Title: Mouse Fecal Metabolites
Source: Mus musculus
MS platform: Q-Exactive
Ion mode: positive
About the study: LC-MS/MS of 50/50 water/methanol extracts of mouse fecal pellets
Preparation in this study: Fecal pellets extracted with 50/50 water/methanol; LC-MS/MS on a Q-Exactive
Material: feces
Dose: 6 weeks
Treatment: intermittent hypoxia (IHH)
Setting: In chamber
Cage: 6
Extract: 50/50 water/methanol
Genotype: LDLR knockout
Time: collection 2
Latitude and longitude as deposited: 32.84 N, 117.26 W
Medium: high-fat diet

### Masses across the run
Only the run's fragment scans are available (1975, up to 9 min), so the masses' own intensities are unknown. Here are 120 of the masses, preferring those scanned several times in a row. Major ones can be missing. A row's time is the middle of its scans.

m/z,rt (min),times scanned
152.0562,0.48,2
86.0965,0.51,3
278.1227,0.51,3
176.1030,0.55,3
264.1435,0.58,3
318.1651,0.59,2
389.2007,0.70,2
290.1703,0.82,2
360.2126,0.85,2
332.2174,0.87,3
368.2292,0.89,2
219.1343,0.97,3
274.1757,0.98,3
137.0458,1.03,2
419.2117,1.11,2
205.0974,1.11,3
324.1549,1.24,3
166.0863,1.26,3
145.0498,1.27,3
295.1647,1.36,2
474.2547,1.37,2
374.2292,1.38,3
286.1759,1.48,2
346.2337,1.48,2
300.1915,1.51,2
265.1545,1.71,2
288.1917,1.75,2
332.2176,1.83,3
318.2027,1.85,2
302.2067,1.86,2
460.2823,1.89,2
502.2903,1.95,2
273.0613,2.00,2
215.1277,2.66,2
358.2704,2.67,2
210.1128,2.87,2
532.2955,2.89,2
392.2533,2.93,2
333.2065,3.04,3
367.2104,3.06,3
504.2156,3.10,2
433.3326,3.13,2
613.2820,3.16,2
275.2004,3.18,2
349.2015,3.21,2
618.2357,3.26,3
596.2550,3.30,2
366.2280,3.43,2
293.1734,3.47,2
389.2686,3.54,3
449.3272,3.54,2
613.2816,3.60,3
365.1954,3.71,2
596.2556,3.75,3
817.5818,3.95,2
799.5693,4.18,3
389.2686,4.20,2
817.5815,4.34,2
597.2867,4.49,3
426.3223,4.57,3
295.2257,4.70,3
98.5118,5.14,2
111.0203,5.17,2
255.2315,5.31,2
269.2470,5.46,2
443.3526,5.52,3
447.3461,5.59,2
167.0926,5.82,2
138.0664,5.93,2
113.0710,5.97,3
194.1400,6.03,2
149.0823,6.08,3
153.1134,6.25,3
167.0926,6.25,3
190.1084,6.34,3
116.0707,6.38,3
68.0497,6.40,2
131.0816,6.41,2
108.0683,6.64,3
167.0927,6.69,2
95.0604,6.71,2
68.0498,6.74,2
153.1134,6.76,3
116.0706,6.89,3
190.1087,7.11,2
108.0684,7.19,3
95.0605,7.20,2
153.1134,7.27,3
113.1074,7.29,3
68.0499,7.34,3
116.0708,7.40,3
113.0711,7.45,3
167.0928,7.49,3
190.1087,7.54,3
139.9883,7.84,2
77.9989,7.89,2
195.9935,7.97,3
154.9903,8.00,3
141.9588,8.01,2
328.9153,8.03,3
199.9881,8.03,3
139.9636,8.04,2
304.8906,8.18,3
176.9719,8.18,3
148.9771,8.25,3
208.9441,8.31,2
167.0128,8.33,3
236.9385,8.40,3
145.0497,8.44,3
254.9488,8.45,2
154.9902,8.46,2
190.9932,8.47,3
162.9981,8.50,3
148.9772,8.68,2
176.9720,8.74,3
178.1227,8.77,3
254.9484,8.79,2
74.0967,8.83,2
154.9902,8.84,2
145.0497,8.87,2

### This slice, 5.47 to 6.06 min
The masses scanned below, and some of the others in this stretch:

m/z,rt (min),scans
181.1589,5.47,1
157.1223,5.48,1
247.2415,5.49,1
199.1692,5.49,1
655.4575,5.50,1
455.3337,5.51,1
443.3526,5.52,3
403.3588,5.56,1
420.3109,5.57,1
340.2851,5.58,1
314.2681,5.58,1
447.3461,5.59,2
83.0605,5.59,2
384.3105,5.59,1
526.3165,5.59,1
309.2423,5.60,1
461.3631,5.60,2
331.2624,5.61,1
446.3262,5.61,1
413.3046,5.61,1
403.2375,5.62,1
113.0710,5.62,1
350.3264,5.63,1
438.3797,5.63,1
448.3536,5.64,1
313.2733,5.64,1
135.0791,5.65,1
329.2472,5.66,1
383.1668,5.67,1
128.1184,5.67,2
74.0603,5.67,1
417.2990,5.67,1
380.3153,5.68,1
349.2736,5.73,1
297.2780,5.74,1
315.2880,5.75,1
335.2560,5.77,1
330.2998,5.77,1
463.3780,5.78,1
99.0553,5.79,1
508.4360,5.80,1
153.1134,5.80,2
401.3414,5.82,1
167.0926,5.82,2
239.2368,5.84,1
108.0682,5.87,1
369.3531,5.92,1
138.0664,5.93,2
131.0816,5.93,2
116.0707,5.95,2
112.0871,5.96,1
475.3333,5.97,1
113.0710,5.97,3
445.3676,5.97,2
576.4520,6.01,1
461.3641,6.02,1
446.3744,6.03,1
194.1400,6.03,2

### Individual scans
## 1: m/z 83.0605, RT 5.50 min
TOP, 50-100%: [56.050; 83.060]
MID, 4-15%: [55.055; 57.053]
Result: Ion C4H7N2+, likely [M+H]+ of C4H6N2; structure open. (p = 0.83).
Candidates for C4H6N2 [M+H]+, with the chance of each: Fomepizole, Cc1cn[nH]c1, p=0.29; 4-methylimidazole, Cc1cnc[nH]1, p=0.08; 1-Methylimidazole, Cn1ccnc1, p=0.08; 2-Methylimidazole, Cc1ncc[nH]1, p=0.04; other, p=0.51
Annotated peaks: 83.060 = C4H7N2+ precursor; 56.050 = C3H6N+

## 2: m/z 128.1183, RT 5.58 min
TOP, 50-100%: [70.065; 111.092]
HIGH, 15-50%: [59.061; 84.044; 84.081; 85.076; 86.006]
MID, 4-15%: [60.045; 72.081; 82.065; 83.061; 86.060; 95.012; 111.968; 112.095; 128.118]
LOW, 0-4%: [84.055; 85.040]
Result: Ion C6H14N3+, likely [M+H]+ of C6H13N3; structure open. (p = 0.80).
Annotated peaks: 128.118 = C6H14N3+ precursor; 111.092 = C6H11N2+; 85.076 = C4H9N2+; 84.081 = C5H10N+; 83.061 = C4H7N2+; 82.065 = C5H8N+; 72.081 = C4H10N+; 70.065 = C4H8N+; 59.061 = C2H7N2+

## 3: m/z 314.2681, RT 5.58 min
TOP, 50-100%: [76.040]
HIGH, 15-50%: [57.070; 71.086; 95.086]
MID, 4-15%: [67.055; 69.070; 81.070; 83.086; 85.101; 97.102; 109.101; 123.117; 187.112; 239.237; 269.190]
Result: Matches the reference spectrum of N-palmitoylglycine. Formula C18H35NO3, ion [M+H]+, structure C(CCCCCCCCCCCCCC)C(=O)NCC(=O)O. Branching and double-bond position are not determined by this spectrum. Compound class: Organic acids and derivatives > Carboxylic acids and derivatives.
Annotated peaks: 123.117 = C9H15+; 109.101 = C8H13+; 97.102 = C7H13+; 95.086 = C7H11+; 85.101 = C6H13+; 83.086 = C6H11+; 81.070 = C6H9+; 76.040 = C2H6NO2+; 71.086 = C5H11+; 69.070 = C5H9+; 67.055 = C5H7+; 57.070 = C4H9+

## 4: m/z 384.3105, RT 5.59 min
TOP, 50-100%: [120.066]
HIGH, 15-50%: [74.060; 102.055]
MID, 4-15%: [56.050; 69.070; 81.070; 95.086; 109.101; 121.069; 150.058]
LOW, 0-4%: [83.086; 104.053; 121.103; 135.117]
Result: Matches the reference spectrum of FA 18:1 amide of threonine: C22H41NO4, ion [M+H]+. Alternative with the same formula: FA 18:1 amide of homoserine.
Annotated peaks: 135.117 = C10H15+; 120.066 = C4H10NO3+; 109.101 = C8H13+; 102.055 = C4H8NO2+; 95.086 = C7H11+; 83.086 = C6H11+; 81.070 = C6H9+; 74.060 = C3H8NO+; 69.070 = C5H9+; 56.050 = C3H6N+

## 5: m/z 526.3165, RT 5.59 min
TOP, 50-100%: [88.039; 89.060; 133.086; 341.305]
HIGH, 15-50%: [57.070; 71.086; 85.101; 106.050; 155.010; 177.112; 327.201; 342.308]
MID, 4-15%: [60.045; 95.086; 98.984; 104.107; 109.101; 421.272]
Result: A weak lead: LPS 18:0, C24H48NO9P, [M+H]+. (p = 0.89).
Annotated peaks: 421.272 = C21H42O6P+; 341.305 = C21H41O3+; 177.112 = C8H17O4+; 155.010 = C3H8O5P+; 133.086 = C6H13O3+; 109.101 = C8H13+; 106.050 = C3H8NO3+; 104.107 = C5H14NO+; 98.984 = H4O4P+; 95.086 = C7H11+; 89.060 = C4H9O2+; 88.039 = C3H6NO2+; 85.101 = C6H13+; 71.086 = C5H11+; 60.045 = C2H6NO+; 57.070 = C4H9+

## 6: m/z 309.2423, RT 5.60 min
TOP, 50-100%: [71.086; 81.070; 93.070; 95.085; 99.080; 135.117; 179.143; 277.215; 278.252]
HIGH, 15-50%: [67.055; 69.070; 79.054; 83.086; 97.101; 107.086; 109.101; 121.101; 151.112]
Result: A weak lead: FA 18:3;O methyl ester, C19H32O3, [M+H]+. (p = 0.63).
Annotated peaks: 277.215 = C18H29O2+; 179.143 = C12H19O+; 151.112 = C10H15O+; 135.117 = C10H15+; 121.101 = C9H13+; 109.101 = C8H13+; 107.086 = C8H11+; 99.080 = C6H11O+; 97.101 = C7H13+; 95.085 = C7H11+; 93.070 = C7H9+; 83.086 = C6H11+; 81.070 = C6H9+; 79.054 = C6H7+; 71.086 = C5H11+; 69.070 = C5H9+; 67.055 = C5H7+

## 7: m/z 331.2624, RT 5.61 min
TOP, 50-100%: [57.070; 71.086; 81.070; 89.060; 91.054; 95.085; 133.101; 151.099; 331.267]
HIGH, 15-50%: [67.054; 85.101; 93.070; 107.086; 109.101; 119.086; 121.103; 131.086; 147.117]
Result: A weak lead: FA 22:5, C22H34O2, [M+H]+. (p = 0.56).
Annotated peaks: 331.267 = C22H35O2+ precursor; 147.117 = C11H15+; 133.101 = C10H13+; 131.086 = C10H11+; 119.086 = C9H11+; 109.101 = C8H13+; 107.086 = C8H11+; 95.085 = C7H11+; 93.070 = C7H9+; 91.054 = C7H7+; 85.101 = C6H13+; 81.070 = C6H9+; 71.086 = C5H11+; 67.054 = C5H7+; 57.070 = C4H9+

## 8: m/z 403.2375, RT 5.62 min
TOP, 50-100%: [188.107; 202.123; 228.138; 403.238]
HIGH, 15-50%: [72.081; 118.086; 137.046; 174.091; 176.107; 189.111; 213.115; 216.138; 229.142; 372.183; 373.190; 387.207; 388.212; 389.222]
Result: Possibly a dimer of the ion at 202.123. Ranked ion formulas (unconfirmed): C26H31N2O2+, score 0.59. If right, neutral C26H30N2O2, [M+H]+. If C26H31N2O2+: peaks explained: 389.222 C25H29N2O2+, 387.207 C25H27N2O2+, 373.190 C24H25N2O2+, 228.138 C15H18NO+, 216.138 C14H18NO+, 202.123 C13H16NO+, 188.107 C12H14NO+, 176.107 C11H14NO+, 174.091 C11H12NO+, 118.086 C5H12NO2+, 72.081 C4H10N+. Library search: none.

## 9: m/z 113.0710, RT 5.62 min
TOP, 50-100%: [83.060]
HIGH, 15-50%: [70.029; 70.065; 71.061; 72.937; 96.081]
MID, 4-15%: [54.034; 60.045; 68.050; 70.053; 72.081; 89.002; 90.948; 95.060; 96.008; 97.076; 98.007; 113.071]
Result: Ion C5H9N2O+, likely [M+H]+ of C5H8N2O; structure open. (p = 0.77).
Annotated peaks: 113.071 = C5H9N2O+ precursor; 95.060 = C5H7N2+; 83.060 = C4H7N2+; 71.061 = C3H7N2+; 70.065 = C4H8N+; 70.029 = C3H4NO+; 68.050 = C4H6N+; 60.045 = C2H6NO+; 54.034 = C3H4N+

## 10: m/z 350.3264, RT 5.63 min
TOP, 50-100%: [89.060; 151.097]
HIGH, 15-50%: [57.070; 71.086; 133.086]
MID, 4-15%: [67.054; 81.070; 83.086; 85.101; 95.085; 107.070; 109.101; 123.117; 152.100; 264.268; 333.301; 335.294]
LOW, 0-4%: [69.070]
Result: [M+NH4]+ of C19H40O4; a weak lead is 2-[2-(2-tridecoxyethoxy)ethoxy]ethanol, CCCCCCCCCCCCCOCCOCCOCCO or something close to it. (p = 0.56). Class: Organooxygen compounds.
Annotated peaks: 333.301 = C19H41O4+; 264.268 = C18H34N+; 151.097 = C6H15O4+; 123.117 = C9H15+; 109.101 = C8H13+; 107.070 = C4H11O3+; 95.085 = C7H11+; 85.101 = C6H13+; 83.086 = C6H11+; 81.070 = C6H9+; 71.086 = C5H11+; 67.054 = C5H7+; 57.070 = C4H9+

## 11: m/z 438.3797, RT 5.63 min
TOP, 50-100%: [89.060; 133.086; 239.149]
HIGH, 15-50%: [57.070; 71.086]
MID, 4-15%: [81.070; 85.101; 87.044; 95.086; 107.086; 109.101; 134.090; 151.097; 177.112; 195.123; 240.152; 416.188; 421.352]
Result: Ion C23H52NO6+, likely [M+NH4]+ of C23H48O6; structure open. (p = 0.86).
Candidates for C23H48O6 [M+NH4]+, with the chance of each: 2-[2-[2-[2-(2-tridecoxyethoxy)ethoxy]ethoxy]ethoxy]ethanol, CCCCCCCCCCCCCOCCOCCOCCOCCOCCO, p=0.13; CCCCCCCCCCCC(C)OCCOCCOCCOCCOCCO (in silico), p=0.08; CCCCCCCC(CCCCC)OCCOCCOCCOCCOCCO, p=0.03; other, p=0.76
Annotated peaks: 421.352 = C23H49O6+; 239.149 = C10H23O6+; 195.123 = C8H19O5+; 151.097 = C6H15O4+; 109.101 = C8H13+; 107.086 = C8H11+; 95.086 = C7H11+; 87.044 = C4H7O2+; 85.101 = C6H13+; 81.070 = C6H9+; 71.086 = C5H11+; 57.070 = C4H9+

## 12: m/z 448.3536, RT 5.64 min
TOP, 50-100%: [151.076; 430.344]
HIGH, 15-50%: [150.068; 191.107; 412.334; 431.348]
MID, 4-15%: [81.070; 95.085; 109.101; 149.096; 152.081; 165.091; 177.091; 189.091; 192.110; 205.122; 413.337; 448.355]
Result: Ion formula probably C28H47O4+. The selected precursor is its M+1 isotope peak. (p = 0.69)

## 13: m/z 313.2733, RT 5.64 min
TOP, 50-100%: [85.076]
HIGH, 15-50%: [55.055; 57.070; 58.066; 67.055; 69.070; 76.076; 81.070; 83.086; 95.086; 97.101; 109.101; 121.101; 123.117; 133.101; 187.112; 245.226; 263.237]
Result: The ion is C19H37O3+. (p = 0.99).
Annotated peaks: 263.237 = C18H31O+; 245.226 = C18H29+; 133.101 = C10H13+; 123.117 = C9H15+; 121.101 = C9H13+; 109.101 = C8H13+; 97.101 = C7H13+; 95.086 = C7H11+; 83.086 = C6H11+; 81.070 = C6H9+; 69.070 = C5H9+; 67.055 = C5H7+; 57.070 = C4H9+; 55.055 = C4H7+

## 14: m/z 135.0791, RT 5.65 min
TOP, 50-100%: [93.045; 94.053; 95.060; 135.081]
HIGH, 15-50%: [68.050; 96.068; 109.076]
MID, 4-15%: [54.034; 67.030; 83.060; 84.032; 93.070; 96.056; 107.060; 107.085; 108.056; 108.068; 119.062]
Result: Small ions: 107.085 C8H11+, 107.060 C6H7N2+, 95.060 C5H7N2+, 93.070 C7H9+, 93.045 C5H5N2+, 68.050 C4H6N+, 67.030 C3H3N2+. No formula scored well. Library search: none.

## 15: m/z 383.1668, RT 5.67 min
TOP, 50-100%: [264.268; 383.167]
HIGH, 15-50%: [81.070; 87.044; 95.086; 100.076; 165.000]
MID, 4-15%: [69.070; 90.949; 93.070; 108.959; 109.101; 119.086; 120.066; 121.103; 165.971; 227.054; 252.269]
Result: Reads as iron adduct ion (FeC14H35N2O4S+). A better scan would help confirm this. (p = 0.75)

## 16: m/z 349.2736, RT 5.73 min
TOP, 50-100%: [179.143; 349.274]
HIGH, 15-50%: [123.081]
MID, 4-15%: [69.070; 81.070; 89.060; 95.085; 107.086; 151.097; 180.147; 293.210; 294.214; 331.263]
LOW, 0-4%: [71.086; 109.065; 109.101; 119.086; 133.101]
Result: Ion C22H37O3+, likely [M+H]+ of C22H36O3; structure open. (p = 0.76).
Candidates for C22H36O3 [M+H]+, with the chance of each: 12,15-Epoxy-13,14-dimethyleicosa-10,12,14-trienoic acid, CCCCCc1oc(C=CCCCCCCCCC(=O)O)c(C)c1C, p=0.38; other, p=0.62
Annotated peaks: 349.274 = C22H37O3+ precursor; 331.263 = C22H35O2+; 293.210 = C18H29O3+; 179.143 = C12H19O+; 133.101 = C10H13+; 123.081 = C8H11O+; 119.086 = C9H11+; 109.101 = C8H13+; 109.065 = C7H9O+; 107.086 = C8H11+; 95.085 = C7H11+; 81.070 = C6H9+; 71.086 = C5H11+; 69.070 = C5H9+

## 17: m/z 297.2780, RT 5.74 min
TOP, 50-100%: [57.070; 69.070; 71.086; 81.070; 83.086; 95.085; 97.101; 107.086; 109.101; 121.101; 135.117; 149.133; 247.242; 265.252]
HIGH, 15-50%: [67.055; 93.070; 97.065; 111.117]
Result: The ion is C19H37O2+. (p = 1.00).
Annotated peaks: 265.252 = C18H33O+; 247.242 = C18H31+; 149.133 = C11H17+; 135.117 = C10H15+; 121.101 = C9H13+; 111.117 = C8H15+; 109.101 = C8H13+; 107.086 = C8H11+; 97.101 = C7H13+; 97.065 = C6H9O+; 95.085 = C7H11+; 93.070 = C7H9+; 83.086 = C6H11+; 81.070 = C6H9+; 71.086 = C5H11+; 69.070 = C5H9+; 67.055 = C5H7+; 57.070 = C4H9+

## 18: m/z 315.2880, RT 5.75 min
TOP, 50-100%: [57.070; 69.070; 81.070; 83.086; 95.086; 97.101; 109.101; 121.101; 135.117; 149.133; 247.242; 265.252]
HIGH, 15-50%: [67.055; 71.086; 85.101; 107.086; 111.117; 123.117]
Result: Ion C19H39O3+, likely [M+H]+ of C19H38O3; structure open. (p = 0.95). Class: Fatty Acyls.
Annotated peaks: 265.252 = C18H33O+; 247.242 = C18H31+; 149.133 = C11H17+; 135.117 = C10H15+; 123.117 = C9H15+; 121.101 = C9H13+; 111.117 = C8H15+; 109.101 = C8H13+; 107.086 = C8H11+; 97.101 = C7H13+; 95.086 = C7H11+; 85.101 = C6H13+; 83.086 = C6H11+; 81.070 = C6H9+; 71.086 = C5H11+; 69.070 = C5H9+; 67.055 = C5H7+; 57.070 = C4H9+

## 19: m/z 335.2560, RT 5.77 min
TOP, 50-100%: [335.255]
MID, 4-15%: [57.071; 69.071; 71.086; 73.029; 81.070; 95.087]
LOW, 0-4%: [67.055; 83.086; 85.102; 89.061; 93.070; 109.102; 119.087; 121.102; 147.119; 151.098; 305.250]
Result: The ion is C19H36NaO3+. (p = 0.96). Class: Fatty Acyls. This ion alone may not settle the call.
Annotated peaks: 335.255 = C19H36NaO3+ precursor; 121.102 = C9H13+; 109.102 = C8H13+; 95.087 = C7H11+; 93.070 = C7H9+; 85.102 = C6H13+; 83.086 = C6H11+; 81.070 = C6H9+; 73.029 = C3H5O2+; 71.086 = C5H11+; 69.071 = C5H9+; 67.055 = C5H7+; 57.071 = C4H9+

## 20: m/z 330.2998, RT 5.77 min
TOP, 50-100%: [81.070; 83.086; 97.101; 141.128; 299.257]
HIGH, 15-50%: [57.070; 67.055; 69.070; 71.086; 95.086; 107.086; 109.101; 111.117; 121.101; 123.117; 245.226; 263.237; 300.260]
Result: Ion C19H40NO3+, likely [M+NH4]+ of C19H36O3; structure open. (p = 0.88).
Annotated peaks: 299.257 = C18H35O3+; 263.237 = C18H31O+; 245.226 = C18H29+; 141.128 = C9H17O+; 123.117 = C9H15+; 121.101 = C9H13+; 111.117 = C8H15+; 109.101 = C8H13+; 107.086 = C8H11+; 97.101 = C7H13+; 95.086 = C7H11+; 83.086 = C6H11+; 81.070 = C6H9+; 71.086 = C5H11+; 69.070 = C5H9+; 67.055 = C5H7+; 57.070 = C4H9+

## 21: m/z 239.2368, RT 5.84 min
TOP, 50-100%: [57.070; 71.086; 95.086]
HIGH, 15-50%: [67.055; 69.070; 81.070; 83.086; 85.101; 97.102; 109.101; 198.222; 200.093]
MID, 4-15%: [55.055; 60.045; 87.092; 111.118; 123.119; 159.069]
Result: The ion is C16H31O+. (p = 1.00). Class: Fatty Acyls.
Annotated peaks: 111.118 = C8H15+; 109.101 = C8H13+; 97.102 = C7H13+; 95.086 = C7H11+; 85.101 = C6H13+; 83.086 = C6H11+; 81.070 = C6H9+; 71.086 = C5H11+; 69.070 = C5H9+; 67.055 = C5H7+; 57.070 = C4H9+; 55.055 = C4H7+

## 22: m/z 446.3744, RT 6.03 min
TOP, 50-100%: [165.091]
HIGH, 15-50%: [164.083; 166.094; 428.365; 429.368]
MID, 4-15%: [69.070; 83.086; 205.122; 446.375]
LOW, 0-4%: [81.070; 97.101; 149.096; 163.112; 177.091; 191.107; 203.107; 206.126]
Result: Level 4: C27H47N3O2 | [M+H]+.
Annotated peaks: 446.375 = C27H48N3O2+ precursor; 428.365 = C27H46N3O+; 205.122 = C13H17O2+; 165.091 = C10H13O2+; 164.083 = C10H12O2+•; 83.086 = C6H11+; 69.070 = C5H9+

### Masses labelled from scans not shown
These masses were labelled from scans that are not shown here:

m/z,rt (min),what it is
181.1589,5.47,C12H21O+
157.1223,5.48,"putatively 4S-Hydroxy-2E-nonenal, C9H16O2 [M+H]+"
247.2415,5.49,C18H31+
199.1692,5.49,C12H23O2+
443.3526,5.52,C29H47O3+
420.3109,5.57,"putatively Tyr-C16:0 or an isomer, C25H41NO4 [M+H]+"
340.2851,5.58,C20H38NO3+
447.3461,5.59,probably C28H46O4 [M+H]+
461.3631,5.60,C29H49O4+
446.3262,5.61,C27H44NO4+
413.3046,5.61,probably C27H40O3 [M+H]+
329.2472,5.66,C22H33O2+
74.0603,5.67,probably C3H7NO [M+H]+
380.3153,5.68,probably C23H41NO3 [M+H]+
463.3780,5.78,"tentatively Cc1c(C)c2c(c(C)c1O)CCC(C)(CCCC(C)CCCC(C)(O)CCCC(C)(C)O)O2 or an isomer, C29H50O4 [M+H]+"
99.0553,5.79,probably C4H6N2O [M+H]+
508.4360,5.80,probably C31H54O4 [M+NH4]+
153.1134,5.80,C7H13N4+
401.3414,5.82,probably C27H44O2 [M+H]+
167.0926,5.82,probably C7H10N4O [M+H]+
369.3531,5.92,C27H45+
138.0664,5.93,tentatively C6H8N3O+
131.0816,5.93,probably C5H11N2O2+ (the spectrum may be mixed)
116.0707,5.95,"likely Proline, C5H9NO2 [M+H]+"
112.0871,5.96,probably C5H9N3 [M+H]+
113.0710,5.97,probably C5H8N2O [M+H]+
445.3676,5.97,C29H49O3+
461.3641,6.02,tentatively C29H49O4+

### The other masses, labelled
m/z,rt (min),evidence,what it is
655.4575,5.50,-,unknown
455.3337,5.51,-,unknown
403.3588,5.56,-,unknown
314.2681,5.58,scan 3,"putatively N-palmitoylglycine or an isomer, C18H35NO3 [M+H]+"
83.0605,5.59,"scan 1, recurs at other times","probably C4H6N2 [M+H]+ (perhaps background, or a peak's tail)"
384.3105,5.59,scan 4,"putatively FA 18:1 amide of threonine or an isomer, C22H41NO4 [M+H]+"
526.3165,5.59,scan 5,"tentatively LPS 18:0, C24H48NO9P [M+H]+"
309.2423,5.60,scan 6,"tentatively FA 18:3;O methyl ester, C19H32O3 [M+H]+"
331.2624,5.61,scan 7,"tentatively FA 22:5, C22H34O2 [M+H]+"
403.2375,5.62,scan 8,unknown
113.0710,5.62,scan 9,probably C5H8N2O [M+H]+
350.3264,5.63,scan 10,"tentatively 2-[2-(2-tridecoxyethoxy)ethoxy]ethanol or an isomer, C19H40O4 [M+NH4]+, usually a lab contaminant"
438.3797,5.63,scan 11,probably C23H48O6 [M+NH4]+
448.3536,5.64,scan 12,perhaps an isotope peak of C28H47O4+
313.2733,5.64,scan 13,C19H37O3+
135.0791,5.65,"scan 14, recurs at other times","unknown (perhaps background, or a peak's tail)"
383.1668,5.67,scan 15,probably an iron adduct ion
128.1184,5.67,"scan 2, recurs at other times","probably C6H13N3 [M+H]+ (perhaps background, or a peak's tail)"
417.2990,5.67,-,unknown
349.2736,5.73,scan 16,probably C22H36O3 [M+H]+
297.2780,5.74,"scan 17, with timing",probably [M+H-H2O]+ of the molecule that gives 315.2880 (C19H38O3)
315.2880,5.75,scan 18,probably C19H38O3 [M+H]+
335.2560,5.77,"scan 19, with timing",probably [M+Na]+ of the molecule that gives 330.2998 (C19H36O3)
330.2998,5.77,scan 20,probably C19H36O3 [M+NH4]+
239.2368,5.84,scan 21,C16H31O+
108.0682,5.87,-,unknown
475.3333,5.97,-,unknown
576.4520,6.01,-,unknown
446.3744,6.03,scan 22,probably C27H47N3O2 [M+H]+
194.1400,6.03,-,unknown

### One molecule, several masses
- At 5.75 min, 2 masses probably come from one molecule, C19H38O3: 315.2880 [M+H]+ and 297.2780 [M+H-H2O]+.
- At 5.77 min, 2 masses probably come from one molecule, C19H36O3: 330.2998 [M+NH4]+ and 335.2560 [M+Na]+.